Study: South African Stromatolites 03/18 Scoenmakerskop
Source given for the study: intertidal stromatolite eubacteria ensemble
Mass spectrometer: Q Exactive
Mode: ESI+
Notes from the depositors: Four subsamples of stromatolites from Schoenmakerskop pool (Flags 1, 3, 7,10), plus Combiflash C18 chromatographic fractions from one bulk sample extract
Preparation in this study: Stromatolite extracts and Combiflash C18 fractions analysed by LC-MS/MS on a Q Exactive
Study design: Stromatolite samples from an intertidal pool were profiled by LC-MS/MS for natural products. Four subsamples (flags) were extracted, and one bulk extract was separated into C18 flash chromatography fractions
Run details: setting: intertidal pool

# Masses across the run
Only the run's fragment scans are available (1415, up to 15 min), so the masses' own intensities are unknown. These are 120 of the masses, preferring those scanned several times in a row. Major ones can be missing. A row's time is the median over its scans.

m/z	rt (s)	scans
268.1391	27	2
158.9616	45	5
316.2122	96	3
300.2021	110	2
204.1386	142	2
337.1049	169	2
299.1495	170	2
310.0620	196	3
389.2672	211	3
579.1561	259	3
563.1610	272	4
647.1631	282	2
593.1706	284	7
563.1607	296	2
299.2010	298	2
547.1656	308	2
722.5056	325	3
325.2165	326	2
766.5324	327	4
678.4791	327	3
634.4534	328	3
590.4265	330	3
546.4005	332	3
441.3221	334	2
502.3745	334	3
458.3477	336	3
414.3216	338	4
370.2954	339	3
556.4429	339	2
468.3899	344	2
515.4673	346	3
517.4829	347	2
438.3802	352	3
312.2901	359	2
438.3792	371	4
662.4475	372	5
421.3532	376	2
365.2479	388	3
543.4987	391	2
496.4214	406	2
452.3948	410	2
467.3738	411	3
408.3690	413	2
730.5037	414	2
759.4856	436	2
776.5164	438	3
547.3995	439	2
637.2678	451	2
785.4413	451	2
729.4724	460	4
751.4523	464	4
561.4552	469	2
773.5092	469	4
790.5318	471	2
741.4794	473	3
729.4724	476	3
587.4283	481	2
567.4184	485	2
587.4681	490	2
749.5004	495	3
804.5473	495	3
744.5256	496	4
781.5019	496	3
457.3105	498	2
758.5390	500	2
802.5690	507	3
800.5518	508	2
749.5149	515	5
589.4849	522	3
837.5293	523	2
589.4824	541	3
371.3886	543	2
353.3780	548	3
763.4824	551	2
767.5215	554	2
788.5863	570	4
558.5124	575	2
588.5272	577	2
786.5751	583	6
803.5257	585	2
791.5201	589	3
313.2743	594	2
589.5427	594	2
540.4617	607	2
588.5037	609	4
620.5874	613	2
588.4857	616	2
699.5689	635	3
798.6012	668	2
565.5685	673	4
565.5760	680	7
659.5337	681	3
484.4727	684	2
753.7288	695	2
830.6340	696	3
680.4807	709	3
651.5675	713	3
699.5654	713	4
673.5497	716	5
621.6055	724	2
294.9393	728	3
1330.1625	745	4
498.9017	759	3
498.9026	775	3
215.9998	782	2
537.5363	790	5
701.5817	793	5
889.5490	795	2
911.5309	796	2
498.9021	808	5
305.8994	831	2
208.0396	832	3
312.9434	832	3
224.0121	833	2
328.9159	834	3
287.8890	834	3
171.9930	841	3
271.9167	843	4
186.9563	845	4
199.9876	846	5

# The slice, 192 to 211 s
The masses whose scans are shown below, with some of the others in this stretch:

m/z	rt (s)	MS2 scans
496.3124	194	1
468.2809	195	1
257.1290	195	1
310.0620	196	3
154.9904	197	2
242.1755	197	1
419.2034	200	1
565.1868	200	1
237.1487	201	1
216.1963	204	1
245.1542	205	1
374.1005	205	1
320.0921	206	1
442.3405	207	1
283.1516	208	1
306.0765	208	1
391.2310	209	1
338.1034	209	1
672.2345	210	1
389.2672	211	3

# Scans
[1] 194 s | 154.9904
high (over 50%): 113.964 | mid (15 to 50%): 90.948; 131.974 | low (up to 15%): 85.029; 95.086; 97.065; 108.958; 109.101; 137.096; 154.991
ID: Likely iron adduct ion: FeC4H7N2O+.

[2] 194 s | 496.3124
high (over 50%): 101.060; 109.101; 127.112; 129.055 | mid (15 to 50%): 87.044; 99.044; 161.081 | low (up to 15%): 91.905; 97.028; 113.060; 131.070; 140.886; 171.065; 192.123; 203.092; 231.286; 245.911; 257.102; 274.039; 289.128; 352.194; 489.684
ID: Tentative composition C23H46NO10+.
Peak assignments: m/z 257.102 C12H17O6+; m/z 203.092 C9H15O5+; m/z 192.123 C8H18NO4+; m/z 171.065 C8H11O4+; m/z 161.081 C7H13O4+; m/z 131.070 C6H11O3+; m/z 129.055 C6H9O3+; m/z 127.112 C8H15O+; m/z 113.060 C6H9O2+; m/z 109.101 C8H13+; m/z 101.060 C5H9O2+; m/z 99.044 C5H7O2+; m/z 97.028 C5H5O2+; m/z 87.044 C4H7O2+

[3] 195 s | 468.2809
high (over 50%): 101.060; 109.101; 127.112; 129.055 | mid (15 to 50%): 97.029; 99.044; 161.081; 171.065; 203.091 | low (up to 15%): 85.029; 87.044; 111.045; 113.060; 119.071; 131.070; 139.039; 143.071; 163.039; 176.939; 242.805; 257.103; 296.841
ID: Tentative composition C21H42NO10+.
Peak assignments: m/z 257.103 C12H17O6+; m/z 203.091 C9H15O5+; m/z 171.065 C8H11O4+; m/z 163.039 C9H7O3+; m/z 161.081 C7H13O4+; m/z 143.071 C7H11O3+; m/z 139.039 C7H7O3+; m/z 131.070 C6H11O3+; m/z 129.055 C6H9O3+; m/z 127.112 C8H15O+; m/z 113.060 C6H9O2+; m/z 111.045 C6H7O2+; m/z 109.101 C8H13+; m/z 101.060 C5H9O2+; m/z 99.044 C5H7O2+; m/z 97.029 C5H5O2+; m/z 87.044 C4H7O2+; m/z 85.029 C4H5O2+

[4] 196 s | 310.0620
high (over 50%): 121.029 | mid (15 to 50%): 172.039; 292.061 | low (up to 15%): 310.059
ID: Candidate ion formulas, none certain: C16H9FN3O3+, score 0.10.

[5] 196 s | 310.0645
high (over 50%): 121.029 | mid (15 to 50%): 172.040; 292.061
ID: Tentative composition C16H12N3O2S+.
Peak assignments: m/z 172.040 C10H6NO2+; m/z 121.029 C7H5O2+

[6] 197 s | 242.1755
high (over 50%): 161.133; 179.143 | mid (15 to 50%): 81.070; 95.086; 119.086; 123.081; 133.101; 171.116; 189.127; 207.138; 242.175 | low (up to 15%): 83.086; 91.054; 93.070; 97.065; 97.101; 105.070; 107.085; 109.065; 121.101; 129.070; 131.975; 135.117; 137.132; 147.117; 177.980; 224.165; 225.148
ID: Composition C13H24NO3+; not identified further.
Peak assignments: m/z 242.175 precursor; m/z 225.148 C13H21O3+ (NH3 lost); m/z 224.165 C13H22NO2+ (H2O lost); m/z 207.138 C13H19O2+ (H2O + NH3 lost); m/z 189.127 C13H17O+ (2 H2O + NH3 lost); m/z 179.143 C12H19O+ (CH5NO2 lost); m/z 171.116 C13H15+; m/z 161.133 C12H17+; m/z 147.117 C11H15+; m/z 137.132 C10H17+; m/z 135.117 C10H15+; m/z 133.101 C10H13+; m/z 129.070 C10H9+; m/z 123.081 C8H11O+; m/z 121.101 C9H13+; m/z 119.086 C9H11+; m/z 109.065 C7H9O+; m/z 107.085 C8H11+; m/z 105.070 C8H9+; m/z 97.101 C7H13+; m/z 97.065 C6H9O+; m/z 95.086 C7H11+; m/z 93.070 C7H9+; m/z 91.054 C7H7+; m/z 83.086 C6H11+; m/z 81.070 C6H9+

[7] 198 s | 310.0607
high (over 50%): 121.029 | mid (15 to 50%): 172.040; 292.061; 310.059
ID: Unknown.

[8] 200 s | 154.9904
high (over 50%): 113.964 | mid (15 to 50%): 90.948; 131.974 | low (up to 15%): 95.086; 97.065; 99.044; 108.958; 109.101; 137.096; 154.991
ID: Likely iron adduct ion: FeC4H7N2O+.

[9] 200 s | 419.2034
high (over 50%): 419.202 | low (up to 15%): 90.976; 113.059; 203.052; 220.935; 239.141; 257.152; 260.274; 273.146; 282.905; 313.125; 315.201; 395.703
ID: Precursor loses C6H10O4 to 273.146, C6H12O6 to 239.141.

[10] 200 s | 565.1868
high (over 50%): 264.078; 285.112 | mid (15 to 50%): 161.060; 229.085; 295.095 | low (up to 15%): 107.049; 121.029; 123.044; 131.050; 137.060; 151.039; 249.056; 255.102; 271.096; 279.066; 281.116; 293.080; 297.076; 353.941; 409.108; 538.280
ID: Tentative composition C34H29O8+.
Peak assignments: m/z 409.108 C26H17O5+; m/z 297.076 C17H13O5+; m/z 293.080 C18H13O4+; m/z 285.112 C17H17O4+; m/z 279.066 C17H11O4+; m/z 271.096 C16H15O4+; m/z 264.078 C17H12O3+•; m/z 255.102 C16H15O3+; m/z 249.056 C16H9O3+; m/z 161.060 C10H9O2+; m/z 151.039 C8H7O3+; m/z 137.060 C8H9O2+; m/z 131.050 C9H7O+; m/z 123.044 C7H7O2+; m/z 107.049 C7H7O+

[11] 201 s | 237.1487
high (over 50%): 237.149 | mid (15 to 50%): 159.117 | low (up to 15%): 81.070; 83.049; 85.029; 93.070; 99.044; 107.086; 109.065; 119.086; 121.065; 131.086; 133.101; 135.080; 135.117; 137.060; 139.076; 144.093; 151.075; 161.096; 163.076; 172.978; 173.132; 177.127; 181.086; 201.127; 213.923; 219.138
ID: Composition C14H21O3+; not identified further.
Peak assignments: m/z 237.149 precursor; m/z 219.138 C14H19O2+ (H2O lost); m/z 201.127 C14H17O+ (2 H2O lost); m/z 181.086 C10H13O3+ (C4H8 lost); m/z 177.127 C12H17O+ (C2H4O2 lost); m/z 173.132 C13H17+ (CH2O2 + H2O lost); m/z 163.076 C10H11O2+ (C4H10O lost); m/z 161.096 C11H13O+ (C3H8O2 lost); m/z 159.117 C12H15+ (C2H6O3 lost); m/z 151.075 C9H11O2+ (C5H10O lost); m/z 139.076 C8H11O2+ (C6H10O lost); m/z 137.060 C8H9O2+; m/z 135.117 C10H15+; m/z 135.080 C9H11O+; m/z 133.101 C10H13+; m/z 131.086 C10H11+; m/z 121.065 C8H9O+; m/z 119.086 C9H11+; m/z 109.065 C7H9O+; m/z 107.086 C8H11+; m/z 99.044 C5H7O2+; m/z 93.070 C7H9+; m/z 85.029 C4H5O2+; m/z 83.049 C5H7O+; m/z 81.070 C6H9+

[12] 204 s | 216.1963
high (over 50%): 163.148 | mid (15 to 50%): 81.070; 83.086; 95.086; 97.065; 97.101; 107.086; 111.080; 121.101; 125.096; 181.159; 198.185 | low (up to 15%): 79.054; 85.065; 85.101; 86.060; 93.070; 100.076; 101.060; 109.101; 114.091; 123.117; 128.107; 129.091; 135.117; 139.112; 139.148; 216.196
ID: Composition C12H26NO2+; not identified further.
Peak assignments: m/z 216.196 precursor; m/z 198.185 C12H24NO+ (H2O lost); m/z 181.159 C12H21O+ (H2O + NH3 lost); m/z 163.148 C12H19+ (2 H2O + NH3 lost); m/z 139.112 C9H15O+; m/z 135.117 C10H15+; m/z 129.091 C7H13O2+ (C5H13N lost); m/z 123.117 C9H15+; m/z 121.101 C9H13+; m/z 114.091 C6H12NO+; m/z 111.080 C7H11O+; m/z 109.101 C8H13+; m/z 107.086 C8H11+; m/z 100.076 C5H10NO+; m/z 97.101 C7H13+; m/z 97.065 C6H9O+; m/z 95.086 C7H11+; m/z 93.070 C7H9+; m/z 85.065 C5H9O+; m/z 83.086 C6H11+; m/z 81.070 C6H9+; m/z 79.054 C6H7+

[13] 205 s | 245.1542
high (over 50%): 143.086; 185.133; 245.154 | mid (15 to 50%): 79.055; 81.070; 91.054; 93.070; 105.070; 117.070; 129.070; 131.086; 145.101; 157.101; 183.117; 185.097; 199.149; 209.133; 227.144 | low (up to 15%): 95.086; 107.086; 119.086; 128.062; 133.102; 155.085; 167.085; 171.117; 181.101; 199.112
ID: Composition C16H21O2+; not identified further.
Peak assignments: m/z 245.154 precursor; m/z 227.144 C16H19O+ (H2O lost); m/z 209.133 C16H17+ (2 H2O lost); m/z 199.149 C15H19+ (CH2O2 lost); m/z 199.112 C14H15O+ (C2H6O lost); m/z 185.133 C14H17+ (C2H4O2 lost); m/z 185.097 C13H13O+ (C3H8O lost); m/z 183.117 C14H15+ (C2H6O2 lost); m/z 181.101 C14H13+; m/z 171.117 C13H15+ (C3H6O2 lost); m/z 167.085 C13H11+; m/z 157.101 C12H13+ (C4H8O2 lost); m/z 155.085 C12H11+ (C4H10O2 lost); m/z 145.101 C11H13+; m/z 143.086 C11H11+; m/z 133.102 C10H13+; m/z 131.086 C10H11+; m/z 129.070 C10H9+; m/z 119.086 C9H11+; m/z 117.070 C9H9+; m/z 107.086 C8H11+; m/z 105.070 C8H9+; m/z 95.086 C7H11+; m/z 93.070 C7H9+; m/z 91.054 C7H7+; m/z 81.070 C6H9+; m/z 79.055 C6H7+

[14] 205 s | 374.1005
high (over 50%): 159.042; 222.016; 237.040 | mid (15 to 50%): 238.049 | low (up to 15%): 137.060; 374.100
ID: Tentative composition C20H17NNaO5+.
Peak assignments: m/z 374.100 precursor; m/z 238.049 C12H9NNaO3+; m/z 237.040 C12H8NNaO3+•; m/z 159.042 C8H8NaO2+; m/z 137.060 C8H9O2+

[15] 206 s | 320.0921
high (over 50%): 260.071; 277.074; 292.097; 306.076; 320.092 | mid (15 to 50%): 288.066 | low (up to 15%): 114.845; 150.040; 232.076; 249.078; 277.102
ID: Composition C19H14NO4+; not identified further.
Peak assignments: m/z 320.092 precursor; m/z 306.076 C18H12NO4+ (CH2 lost); m/z 292.097 C18H14NO3+ (CO lost); m/z 288.066 C18H10NO3+ (CH4O lost); m/z 277.074 C17H11NO3+•; m/z 260.071 C17H10NO2+ (C2H4O2 lost); m/z 249.078 C16H11NO2+•; m/z 232.076 C16H10NO+ (C3H4O3 lost)

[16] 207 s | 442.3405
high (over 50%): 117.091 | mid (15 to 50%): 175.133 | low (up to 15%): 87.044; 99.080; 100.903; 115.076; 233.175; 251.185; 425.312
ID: Fragments with one fitting formula: 117.091 C6H13O2+, 115.076 C6H11O2+, 87.044 C4H7O2+.

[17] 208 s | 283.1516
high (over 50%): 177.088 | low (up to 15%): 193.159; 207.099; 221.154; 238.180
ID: Candidate ion formulas, none certain: C13H24NaO5+, score 0.09.

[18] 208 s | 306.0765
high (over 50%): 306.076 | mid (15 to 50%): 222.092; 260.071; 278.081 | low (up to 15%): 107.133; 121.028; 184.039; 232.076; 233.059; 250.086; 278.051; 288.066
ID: Composition C18H12NO4+; not identified further.
Peak assignments: m/z 306.076 precursor; m/z 288.066 C18H10NO3+ (H2O lost); m/z 278.081 C17H12NO3+ (CO lost); m/z 260.071 C17H10NO2+ (CH2O2 lost); m/z 250.086 C16H12NO2+ (C2O2 lost); m/z 233.059 C16H9O2+ (C2H3NO2 lost); m/z 232.076 C16H10NO+ (C2H2O3 lost); m/z 222.092 C15H12NO+ (C3O3 lost); m/z 184.039 C11H6NO2+; m/z 121.028 C7H5O2+

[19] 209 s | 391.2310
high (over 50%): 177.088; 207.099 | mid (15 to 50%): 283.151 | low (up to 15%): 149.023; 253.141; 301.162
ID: [M+H]+ of Hexa(methoxymethyl)melamine (C15H30N6O6); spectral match. COCN(COC)c1nc(N(COC)COC)nc(N(COC)COC)n1.
Peak assignments: m/z 301.162 C11H21N6O4+ (C4H10O2 lost); m/z 207.099 C8H11N6O+; m/z 177.088 C7H9N6+

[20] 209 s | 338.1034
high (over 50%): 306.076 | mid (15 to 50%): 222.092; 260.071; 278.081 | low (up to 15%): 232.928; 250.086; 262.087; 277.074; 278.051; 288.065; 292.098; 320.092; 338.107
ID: Ion C19H16NO5+, likely [M+H]+ of C19H15NO5; structure open.
Peak assignments: m/z 320.092 C19H14NO4+ (H2O lost); m/z 306.076 C18H12NO4+ (CH4O lost); m/z 292.098 C18H14NO3+ (CH2O2 lost); m/z 288.065 C18H10NO3+; m/z 278.081 C17H12NO3+ (C2H4O2 lost); m/z 262.087 C17H12NO2+ (C2H4O3 lost); m/z 260.071 C17H10NO2+ (C2H6O3 lost); m/z 250.086 C16H12NO2+ (C3H4O3 lost); m/z 222.092 C15H12NO+
Candidates for C19H15NO5 [M+H]+, with the chance of each: COC(=O)C(=Cc1ccc(O)cc1)c1[nH]c2ccccc2c1C(=O)O 10%; none of these 90%

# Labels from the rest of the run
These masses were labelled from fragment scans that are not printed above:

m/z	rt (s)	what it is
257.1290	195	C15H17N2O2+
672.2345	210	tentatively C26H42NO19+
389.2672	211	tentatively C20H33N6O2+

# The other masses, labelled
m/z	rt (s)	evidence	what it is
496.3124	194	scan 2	tentatively C23H46NO10+
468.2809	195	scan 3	tentatively C21H42NO10+
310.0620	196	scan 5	tentatively C16H12N3O2S+
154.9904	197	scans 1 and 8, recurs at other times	probably an iron adduct ion (perhaps background, or a peak's tail)
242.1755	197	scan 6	C13H24NO3+
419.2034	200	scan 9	unknown
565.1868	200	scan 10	tentatively C34H29O8+
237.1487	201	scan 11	C14H21O3+
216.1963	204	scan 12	C12H26NO2+
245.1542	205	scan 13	C16H21O2+
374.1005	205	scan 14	tentatively C20H17NNaO5+
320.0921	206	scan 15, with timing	probably [M+H-H2O]+ of the molecule that gives 338.1034 (C19H15NO5)
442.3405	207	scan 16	unknown
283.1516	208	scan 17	unknown
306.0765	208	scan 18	C18H12NO4+
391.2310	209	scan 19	putatively Hexa(methoxymethyl)melamine, C15H30N6O6 [M+H]+, usually a lab contaminant
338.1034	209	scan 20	probably C19H15NO5 [M+H]+

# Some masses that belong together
- At 209 s, 2 masses probably come from one molecule, C19H15NO5: 338.1034 [M+H]+ and 320.0921 [M+H-H2O]+.